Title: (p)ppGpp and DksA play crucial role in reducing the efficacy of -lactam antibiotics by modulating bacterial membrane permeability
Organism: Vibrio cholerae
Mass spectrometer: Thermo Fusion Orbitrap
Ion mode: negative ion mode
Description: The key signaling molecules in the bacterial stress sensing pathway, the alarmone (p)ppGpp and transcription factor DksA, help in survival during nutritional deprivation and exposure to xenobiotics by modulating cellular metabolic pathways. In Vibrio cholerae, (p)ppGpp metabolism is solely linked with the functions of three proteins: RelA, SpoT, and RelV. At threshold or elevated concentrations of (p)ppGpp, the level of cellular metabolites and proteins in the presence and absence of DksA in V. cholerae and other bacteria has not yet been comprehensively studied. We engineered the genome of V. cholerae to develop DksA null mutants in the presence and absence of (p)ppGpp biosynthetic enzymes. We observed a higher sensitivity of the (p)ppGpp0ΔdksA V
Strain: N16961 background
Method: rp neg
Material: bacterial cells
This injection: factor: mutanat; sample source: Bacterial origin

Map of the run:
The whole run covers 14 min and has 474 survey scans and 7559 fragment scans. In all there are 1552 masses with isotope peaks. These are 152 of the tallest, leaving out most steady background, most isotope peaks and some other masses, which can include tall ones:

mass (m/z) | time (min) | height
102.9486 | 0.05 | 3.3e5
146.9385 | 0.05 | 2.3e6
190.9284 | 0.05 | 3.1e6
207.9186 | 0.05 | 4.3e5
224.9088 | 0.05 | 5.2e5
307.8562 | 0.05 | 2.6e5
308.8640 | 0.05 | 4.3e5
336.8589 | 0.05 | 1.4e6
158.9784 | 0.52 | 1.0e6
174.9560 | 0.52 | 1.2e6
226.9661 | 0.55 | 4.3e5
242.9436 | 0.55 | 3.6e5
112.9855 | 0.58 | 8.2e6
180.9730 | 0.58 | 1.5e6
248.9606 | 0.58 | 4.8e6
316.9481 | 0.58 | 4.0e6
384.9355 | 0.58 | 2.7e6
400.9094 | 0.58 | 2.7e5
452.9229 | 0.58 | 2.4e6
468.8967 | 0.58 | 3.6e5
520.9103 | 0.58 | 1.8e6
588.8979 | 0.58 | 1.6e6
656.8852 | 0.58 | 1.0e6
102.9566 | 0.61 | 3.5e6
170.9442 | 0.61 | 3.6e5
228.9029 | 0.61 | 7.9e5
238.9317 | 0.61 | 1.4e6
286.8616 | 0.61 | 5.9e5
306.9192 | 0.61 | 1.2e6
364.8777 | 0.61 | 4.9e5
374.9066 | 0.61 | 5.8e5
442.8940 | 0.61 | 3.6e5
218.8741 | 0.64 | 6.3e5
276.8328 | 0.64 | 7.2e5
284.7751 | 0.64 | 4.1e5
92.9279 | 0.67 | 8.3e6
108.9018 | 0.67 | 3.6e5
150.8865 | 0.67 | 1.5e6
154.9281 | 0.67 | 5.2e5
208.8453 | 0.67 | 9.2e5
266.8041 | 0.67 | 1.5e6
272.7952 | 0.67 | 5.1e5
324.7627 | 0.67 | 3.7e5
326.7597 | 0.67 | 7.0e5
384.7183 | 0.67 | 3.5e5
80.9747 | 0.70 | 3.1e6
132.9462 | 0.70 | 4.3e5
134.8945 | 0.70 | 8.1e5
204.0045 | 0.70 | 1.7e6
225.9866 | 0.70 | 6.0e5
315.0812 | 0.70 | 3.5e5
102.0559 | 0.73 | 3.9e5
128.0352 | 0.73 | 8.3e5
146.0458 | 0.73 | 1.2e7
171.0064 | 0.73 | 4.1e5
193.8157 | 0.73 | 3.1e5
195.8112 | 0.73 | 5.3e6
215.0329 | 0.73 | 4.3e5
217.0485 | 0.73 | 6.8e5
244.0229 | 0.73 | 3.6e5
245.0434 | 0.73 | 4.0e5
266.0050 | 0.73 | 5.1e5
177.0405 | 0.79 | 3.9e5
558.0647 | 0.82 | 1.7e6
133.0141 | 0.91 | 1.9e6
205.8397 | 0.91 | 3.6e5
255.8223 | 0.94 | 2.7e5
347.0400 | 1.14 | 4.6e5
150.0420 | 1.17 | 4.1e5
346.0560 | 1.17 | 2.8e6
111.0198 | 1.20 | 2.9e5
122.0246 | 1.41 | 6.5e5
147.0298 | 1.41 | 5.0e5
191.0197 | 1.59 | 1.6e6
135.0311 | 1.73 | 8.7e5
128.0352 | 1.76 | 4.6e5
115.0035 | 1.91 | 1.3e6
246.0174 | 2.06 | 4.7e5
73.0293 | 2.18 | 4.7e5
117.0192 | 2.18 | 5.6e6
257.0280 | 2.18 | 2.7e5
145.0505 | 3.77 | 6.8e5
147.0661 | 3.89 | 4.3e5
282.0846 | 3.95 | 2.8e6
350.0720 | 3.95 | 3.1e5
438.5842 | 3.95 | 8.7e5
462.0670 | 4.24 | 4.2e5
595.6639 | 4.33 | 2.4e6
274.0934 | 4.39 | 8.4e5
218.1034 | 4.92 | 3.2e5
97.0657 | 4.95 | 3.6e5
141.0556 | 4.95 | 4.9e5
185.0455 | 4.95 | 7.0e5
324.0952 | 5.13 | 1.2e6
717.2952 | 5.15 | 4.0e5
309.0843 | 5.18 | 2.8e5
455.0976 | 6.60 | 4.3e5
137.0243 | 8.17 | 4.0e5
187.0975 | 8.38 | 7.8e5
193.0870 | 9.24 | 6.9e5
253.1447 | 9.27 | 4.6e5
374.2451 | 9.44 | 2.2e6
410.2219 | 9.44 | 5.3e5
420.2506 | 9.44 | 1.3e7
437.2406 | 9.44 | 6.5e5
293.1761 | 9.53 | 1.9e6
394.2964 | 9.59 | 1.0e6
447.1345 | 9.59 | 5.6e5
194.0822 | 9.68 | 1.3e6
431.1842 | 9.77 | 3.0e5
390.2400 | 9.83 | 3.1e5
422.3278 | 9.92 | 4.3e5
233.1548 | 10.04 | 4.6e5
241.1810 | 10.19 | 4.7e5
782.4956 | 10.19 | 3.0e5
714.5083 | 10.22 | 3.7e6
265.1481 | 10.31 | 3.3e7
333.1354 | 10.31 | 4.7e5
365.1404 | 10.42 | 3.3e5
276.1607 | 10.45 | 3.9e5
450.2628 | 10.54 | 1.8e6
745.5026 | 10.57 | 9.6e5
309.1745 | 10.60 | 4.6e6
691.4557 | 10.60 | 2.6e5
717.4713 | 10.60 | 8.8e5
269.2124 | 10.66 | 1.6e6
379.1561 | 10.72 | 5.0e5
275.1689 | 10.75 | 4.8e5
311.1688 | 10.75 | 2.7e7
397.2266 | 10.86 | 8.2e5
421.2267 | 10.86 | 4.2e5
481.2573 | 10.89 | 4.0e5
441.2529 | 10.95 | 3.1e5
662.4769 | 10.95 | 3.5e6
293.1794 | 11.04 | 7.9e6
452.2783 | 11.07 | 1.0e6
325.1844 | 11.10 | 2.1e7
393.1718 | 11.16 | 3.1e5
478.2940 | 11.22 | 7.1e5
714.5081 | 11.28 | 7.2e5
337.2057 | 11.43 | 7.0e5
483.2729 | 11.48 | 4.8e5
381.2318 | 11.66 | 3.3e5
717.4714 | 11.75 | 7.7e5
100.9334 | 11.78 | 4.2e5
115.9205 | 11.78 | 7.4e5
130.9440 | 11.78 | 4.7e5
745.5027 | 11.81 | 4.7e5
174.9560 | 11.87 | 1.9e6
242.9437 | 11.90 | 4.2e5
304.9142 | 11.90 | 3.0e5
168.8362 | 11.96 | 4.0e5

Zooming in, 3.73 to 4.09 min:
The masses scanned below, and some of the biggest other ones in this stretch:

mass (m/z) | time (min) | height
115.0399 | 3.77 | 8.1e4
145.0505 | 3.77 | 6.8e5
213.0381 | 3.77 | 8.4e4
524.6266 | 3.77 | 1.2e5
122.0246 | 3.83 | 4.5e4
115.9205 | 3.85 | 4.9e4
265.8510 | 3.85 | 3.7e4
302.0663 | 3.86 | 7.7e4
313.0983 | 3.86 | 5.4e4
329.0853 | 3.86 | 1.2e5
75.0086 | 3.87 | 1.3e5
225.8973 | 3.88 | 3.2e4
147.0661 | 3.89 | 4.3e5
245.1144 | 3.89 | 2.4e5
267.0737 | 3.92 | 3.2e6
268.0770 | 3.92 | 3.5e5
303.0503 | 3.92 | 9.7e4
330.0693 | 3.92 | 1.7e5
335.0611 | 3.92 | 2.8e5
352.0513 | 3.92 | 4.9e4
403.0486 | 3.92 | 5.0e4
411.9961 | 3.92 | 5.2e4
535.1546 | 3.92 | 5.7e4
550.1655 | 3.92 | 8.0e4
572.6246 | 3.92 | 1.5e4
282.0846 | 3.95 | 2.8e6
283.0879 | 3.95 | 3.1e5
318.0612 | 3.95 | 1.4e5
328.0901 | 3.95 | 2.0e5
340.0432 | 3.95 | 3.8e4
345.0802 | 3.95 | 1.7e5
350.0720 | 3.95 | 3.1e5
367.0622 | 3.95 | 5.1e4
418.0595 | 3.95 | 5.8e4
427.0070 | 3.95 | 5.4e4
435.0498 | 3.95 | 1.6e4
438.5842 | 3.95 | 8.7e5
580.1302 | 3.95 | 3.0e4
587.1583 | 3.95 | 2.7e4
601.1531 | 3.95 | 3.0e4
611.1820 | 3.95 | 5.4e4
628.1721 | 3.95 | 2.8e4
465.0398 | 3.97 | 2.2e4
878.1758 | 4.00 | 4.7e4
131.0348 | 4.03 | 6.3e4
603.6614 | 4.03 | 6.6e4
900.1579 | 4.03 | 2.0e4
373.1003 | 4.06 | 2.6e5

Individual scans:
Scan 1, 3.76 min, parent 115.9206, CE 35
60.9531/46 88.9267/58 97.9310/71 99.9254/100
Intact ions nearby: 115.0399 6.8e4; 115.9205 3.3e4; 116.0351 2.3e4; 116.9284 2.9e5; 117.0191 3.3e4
Likely inorganic or metal-containing ion.

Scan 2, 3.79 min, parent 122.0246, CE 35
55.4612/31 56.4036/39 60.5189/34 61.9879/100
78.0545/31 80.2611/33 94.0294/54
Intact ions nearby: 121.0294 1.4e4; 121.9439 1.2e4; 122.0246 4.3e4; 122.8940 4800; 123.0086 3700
Tentative composition C6H4NO2-. A better scan would help confirm this. Much of the strong signal is not assigned to this ion.

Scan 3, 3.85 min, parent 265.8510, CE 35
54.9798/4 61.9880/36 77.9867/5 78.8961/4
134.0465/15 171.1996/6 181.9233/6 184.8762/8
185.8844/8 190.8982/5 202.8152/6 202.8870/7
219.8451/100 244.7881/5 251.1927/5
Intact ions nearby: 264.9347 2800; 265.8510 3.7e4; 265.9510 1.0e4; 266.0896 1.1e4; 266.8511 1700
Likely inorganic or metal-containing ion.

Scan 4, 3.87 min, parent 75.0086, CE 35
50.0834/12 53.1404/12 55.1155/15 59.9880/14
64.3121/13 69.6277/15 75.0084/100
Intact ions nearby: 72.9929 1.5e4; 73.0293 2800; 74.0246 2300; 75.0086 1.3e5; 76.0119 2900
Composition C2H3O3-; not identified further. A better scan would help confirm this.

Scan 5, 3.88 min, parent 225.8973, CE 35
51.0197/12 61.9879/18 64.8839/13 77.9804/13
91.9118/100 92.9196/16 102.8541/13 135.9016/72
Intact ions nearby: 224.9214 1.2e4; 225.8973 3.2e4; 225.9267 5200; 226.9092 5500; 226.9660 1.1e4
Likely inorganic or metal-containing ion.

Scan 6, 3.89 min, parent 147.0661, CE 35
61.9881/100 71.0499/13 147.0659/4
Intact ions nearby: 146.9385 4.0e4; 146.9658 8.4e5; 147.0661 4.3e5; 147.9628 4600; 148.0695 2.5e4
Composition C6H11O4-; not identified further. Much of the strong signal is not assigned to this ion. The spectrum may be mixed.

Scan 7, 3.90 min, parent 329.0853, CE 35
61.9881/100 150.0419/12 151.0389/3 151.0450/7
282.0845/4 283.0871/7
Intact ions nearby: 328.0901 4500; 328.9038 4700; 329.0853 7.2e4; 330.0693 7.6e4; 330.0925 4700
Not annotated.

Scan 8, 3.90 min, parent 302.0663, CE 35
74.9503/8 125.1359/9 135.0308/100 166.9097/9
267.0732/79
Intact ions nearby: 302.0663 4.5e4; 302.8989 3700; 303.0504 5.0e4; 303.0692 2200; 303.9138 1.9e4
Likely formula C10H13N5O4 ([M+Cl]-, ion C10H13ClN5O4-). This ion alone may not settle the call.
Peak formulas, by exact mass: 135.0308 = C5H3N4O-

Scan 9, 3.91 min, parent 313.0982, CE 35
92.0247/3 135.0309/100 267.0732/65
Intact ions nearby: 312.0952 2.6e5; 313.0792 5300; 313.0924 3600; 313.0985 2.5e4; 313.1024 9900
Tentative composition C11H14N5O6-. The selected precursor is its M+1 isotope peak.

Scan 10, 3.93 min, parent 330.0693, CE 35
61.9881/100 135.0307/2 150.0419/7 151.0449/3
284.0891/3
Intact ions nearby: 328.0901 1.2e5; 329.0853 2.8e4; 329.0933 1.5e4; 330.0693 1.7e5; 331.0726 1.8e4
Level 4: C10H12N5O8-.
Peak formulas, by exact mass: 150.0419 = C5H4N5O-

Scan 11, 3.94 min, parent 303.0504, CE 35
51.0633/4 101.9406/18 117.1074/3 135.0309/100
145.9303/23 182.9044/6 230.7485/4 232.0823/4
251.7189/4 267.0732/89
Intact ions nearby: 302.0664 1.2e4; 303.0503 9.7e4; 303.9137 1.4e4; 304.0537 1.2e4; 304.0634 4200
Likely Inosine, O=c1nc[nH]c2c1ncn2C1OC(CO)C(O)C1O (C10H12N4O5, [M+Cl]-). Likely class: Purine nucleosides.
Peak formulas, by exact mass: 267.0732 = C10H11N4O5- (HCl lost) | 135.0309 = C5H3N4O-
Chance of each structure for C10H12N4O5 [M+Cl]-: 0.80 Inosine, O=c1nc[nH]c2c1ncn2C1OC(CO)C(O)C1O | 0.04 O=c1[nH]cnc2ncn(C3OC(CO)C(O)C3O)c12 | 0.16 something else

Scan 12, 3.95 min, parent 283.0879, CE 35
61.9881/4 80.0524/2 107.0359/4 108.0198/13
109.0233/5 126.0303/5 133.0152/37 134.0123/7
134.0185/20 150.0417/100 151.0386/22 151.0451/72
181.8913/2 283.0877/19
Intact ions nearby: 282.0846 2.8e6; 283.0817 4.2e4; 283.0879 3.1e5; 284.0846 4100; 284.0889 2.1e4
Tentatively Guanosine, Nc1nc2c(ncn2C2OC(CO)C(O)C2O)c(=O)[nH]1 (C10H13N5O5, [M-H]-). Likely class: Purine nucleosides. The selected precursor is its M+1 isotope peak.

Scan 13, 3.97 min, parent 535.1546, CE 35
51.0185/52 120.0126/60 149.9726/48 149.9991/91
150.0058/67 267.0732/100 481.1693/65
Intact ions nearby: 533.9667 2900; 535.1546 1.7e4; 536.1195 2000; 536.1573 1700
Elutes with scan 11, and the two masses fit one molecule, C10H12N4O5, as [M+Cl]- there and [2M-H]- here. That would make the ion C20H23N8O10-.

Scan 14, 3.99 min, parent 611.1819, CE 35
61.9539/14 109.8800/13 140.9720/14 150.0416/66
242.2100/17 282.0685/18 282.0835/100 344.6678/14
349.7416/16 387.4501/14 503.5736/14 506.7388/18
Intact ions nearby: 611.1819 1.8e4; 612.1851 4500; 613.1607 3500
Composition C21H27N10O12-; not identified further. This ion alone may not settle the call.
Peak formulas, by exact mass: 282.0685 = C6H12N5O8- | 150.0416 = C5H4N5O-

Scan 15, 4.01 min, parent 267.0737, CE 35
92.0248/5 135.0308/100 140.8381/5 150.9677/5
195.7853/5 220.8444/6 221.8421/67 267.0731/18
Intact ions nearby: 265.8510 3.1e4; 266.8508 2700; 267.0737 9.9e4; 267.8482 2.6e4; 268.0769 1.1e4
Appears at about the same time as scan 11, and together they fit one molecule, C10H12N4O5, as [M+Cl]- there and [M-H]- here. Tentatively Inosine, O=c1nc[nH]c2c1ncn2C1OC(CO)C(O)C1O (C10H12N4O5, [M-H]-).
Peak formulas, by exact mass: 267.0731 = precursor | 135.0308 = C5H3N4O- | 92.0248 = C4H2N3-
Chance of each structure for C10H12N4O5 [M-H]-: 0.67 Inosine, O=c1nc[nH]c2c1ncn2C1OC(CO)C(O)C1O | 0.10 Allopurinol riboside, OCC1OC(n2ncc3c(O)ncnc32)C(O)C1O | 0.05 2-(hydroxymethyl)-5-(2-hydroxypurin-9-yl)oxolane-3,4-diol, O=c1nc2c(c[nH]1)ncn2C1OC(CO)C(O)C1O | 0.05 2-(hydroxymethyl)-5-(7H-purin-6-yloxy)oxolane-3,4-diol, OCC1OC(Oc2ncnc3nc[nH]c23)C(O)C1O | 0.04 2-(6-hydroxypurin-9-yl)oxane-3,4,5-triol, Oc1ncnc2c1ncn2C1OCC(O)C(O)C1O | 0.09 something else

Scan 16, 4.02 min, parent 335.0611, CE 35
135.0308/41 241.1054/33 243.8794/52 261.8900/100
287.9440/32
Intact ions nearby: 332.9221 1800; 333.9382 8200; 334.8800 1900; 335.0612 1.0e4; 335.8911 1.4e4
Elutes with scan 11, and together they fit one molecule, C10H12N4O5, as [M+Cl]- there and [M-H+HCOONa]- here. So this ion is probably C11H12N4NaO7-.

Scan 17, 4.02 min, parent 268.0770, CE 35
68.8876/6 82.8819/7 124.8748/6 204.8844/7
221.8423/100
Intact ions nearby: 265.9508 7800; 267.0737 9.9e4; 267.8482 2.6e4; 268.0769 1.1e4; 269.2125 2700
Composition C10H11N4O5-; not identified further. The selected precursor is its M+1 isotope peak. The spectrum may be mixed.

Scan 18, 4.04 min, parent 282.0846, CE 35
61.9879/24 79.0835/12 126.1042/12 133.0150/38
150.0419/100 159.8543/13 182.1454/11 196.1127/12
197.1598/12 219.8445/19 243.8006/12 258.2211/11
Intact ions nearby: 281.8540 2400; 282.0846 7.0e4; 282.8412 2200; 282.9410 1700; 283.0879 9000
Tentative composition C10H12N5O5-. A better scan would help confirm this.
Peak formulas, by exact mass: 150.0419 = C5H4N5O-

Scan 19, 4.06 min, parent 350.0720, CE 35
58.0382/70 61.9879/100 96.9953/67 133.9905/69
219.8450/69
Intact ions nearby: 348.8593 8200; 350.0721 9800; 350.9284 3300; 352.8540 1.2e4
Comes out with scan 18, and together they fit one molecule, C10H13N5O5, as [M-H]- there and [M-H+HCOONa]- here. So this ion is probably C11H13N5NaO7-.

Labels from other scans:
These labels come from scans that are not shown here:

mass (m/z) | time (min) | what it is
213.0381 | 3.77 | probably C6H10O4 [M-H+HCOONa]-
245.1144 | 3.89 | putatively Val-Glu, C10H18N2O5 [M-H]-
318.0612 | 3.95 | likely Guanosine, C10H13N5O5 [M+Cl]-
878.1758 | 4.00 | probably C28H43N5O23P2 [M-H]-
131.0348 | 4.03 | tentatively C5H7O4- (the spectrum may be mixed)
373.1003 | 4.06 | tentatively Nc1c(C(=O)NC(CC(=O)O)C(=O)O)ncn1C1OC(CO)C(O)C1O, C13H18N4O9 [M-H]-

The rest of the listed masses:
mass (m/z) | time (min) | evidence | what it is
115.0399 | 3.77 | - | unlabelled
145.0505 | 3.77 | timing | probably [M-H]- of the molecule that gives 213.0381 (C6H10O4)
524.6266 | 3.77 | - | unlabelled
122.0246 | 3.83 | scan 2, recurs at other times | tentatively C6H4NO2- (the spectrum may be mixed) (perhaps background, or a peak's tail)
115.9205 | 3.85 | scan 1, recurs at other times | probably an inorganic or metal-containing ion (perhaps background, or a peak's tail)
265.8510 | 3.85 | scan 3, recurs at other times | probably an inorganic or metal-containing ion (perhaps background, or a peak's tail)
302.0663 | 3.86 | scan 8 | probably C10H13N5O4 [M+Cl]-
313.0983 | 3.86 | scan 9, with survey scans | probably an isotope peak of 312.0952
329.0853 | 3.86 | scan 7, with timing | probably [M+NO3]- of the molecule that gives 302.0663 (C10H13N5O4)
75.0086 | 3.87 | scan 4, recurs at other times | probably C2H3O3- (perhaps background, or a peak's tail)
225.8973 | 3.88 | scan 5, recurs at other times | probably an inorganic or metal-containing ion (perhaps background, or a peak's tail)
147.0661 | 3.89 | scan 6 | probably C6H11O4- (the spectrum may be mixed)
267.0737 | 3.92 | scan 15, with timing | probably [M-H]- of the molecule that gives 303.0503 (likely Inosine)
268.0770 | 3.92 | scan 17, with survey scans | probably an isotope peak of 267.0737
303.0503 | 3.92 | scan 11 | likely Inosine, C10H12N4O5 [M+Cl]-
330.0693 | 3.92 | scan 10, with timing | probably [M+NO3]- of the molecule that gives 303.0503 (likely Inosine)
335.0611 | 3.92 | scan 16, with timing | probably [M-H+HCOONa]- of the molecule that gives 303.0503 (likely Inosine)
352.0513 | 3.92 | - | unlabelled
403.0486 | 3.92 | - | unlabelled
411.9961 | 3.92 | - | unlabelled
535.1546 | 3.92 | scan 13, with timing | probably [2M-H]- of the molecule that gives 303.0503 (likely Inosine)
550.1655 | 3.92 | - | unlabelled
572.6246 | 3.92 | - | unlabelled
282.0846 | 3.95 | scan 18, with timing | probably [M-H]- of the molecule that gives 318.0612 (likely Guanosine)
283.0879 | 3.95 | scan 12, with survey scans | probably an isotope peak of 282.0846
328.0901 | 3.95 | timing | probably [M+HCOO]- of the molecule that gives 318.0612 (likely Guanosine)
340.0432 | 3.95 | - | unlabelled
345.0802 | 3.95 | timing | probably [M+NO3]- of the molecule that gives 318.0612 (likely Guanosine)
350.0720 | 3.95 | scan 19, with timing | probably [M-H+HCOONa]- of the molecule that gives 318.0612 (likely Guanosine)
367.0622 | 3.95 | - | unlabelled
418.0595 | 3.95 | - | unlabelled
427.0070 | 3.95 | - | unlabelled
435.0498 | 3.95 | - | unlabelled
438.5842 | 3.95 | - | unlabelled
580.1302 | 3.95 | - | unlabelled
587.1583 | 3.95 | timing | probably [2M+Na-2H]- of the molecule that gives 318.0612 (likely Guanosine)
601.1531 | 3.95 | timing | probably [M+Cl]- of the molecule that gives 611.1820 (C20H26N10O10)
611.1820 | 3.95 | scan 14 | probably C21H27N10O12-, which with 601.1531 and 628.1721 fits [M+HCOO]- of C20H26N10O10
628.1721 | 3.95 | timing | probably [M+NO3]- of the molecule that gives 611.1820 (C20H26N10O10)
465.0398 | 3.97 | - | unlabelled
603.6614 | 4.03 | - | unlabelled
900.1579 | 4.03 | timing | probably [M+Na-2H]- of the molecule that gives 878.1758 (C28H43N5O23P2)

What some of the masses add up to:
- At 3.77 min, 2 masses probably come from one molecule, C6H10O4: 213.0381 [M-H+HCOONa]- and 145.0505 [M-H]-.
- At 3.86 min, 2 masses probably come from one molecule, C10H13N5O4: 302.0663 [M+Cl]- and 329.0853 [M+NO3]-.
- At 3.92 min, 5 masses probably come from one molecule, likely Inosine (C10H12N4O5): 303.0503 [M+Cl]-, 267.0737 [M-H]-, 330.0693 [M+NO3]-, 335.0611 [M-H+HCOONa]- and 535.1546 [2M-H]-.
- At 3.95 min, 6 masses probably come from one molecule, likely Guanosine (C10H13N5O5): 318.0612 [M+Cl]-, 282.0846 [M-H]-, 328.0901 [M+HCOO]-, 345.0802 [M+NO3]-, 350.0720 [M-H+HCOONa]- and 587.1583 [2M+Na-2H]-.
- At 3.95 min, 3 masses probably come from one molecule, C20H26N10O10: 611.1820 [M+HCOO]-, 601.1531 [M+Cl]- and 628.1721 [M+NO3]-.
- At 4.00 min, 2 masses probably come from one molecule, C28H43N5O23P2: 878.1758 [M-H]- and 900.1579 [M+Na-2H]-.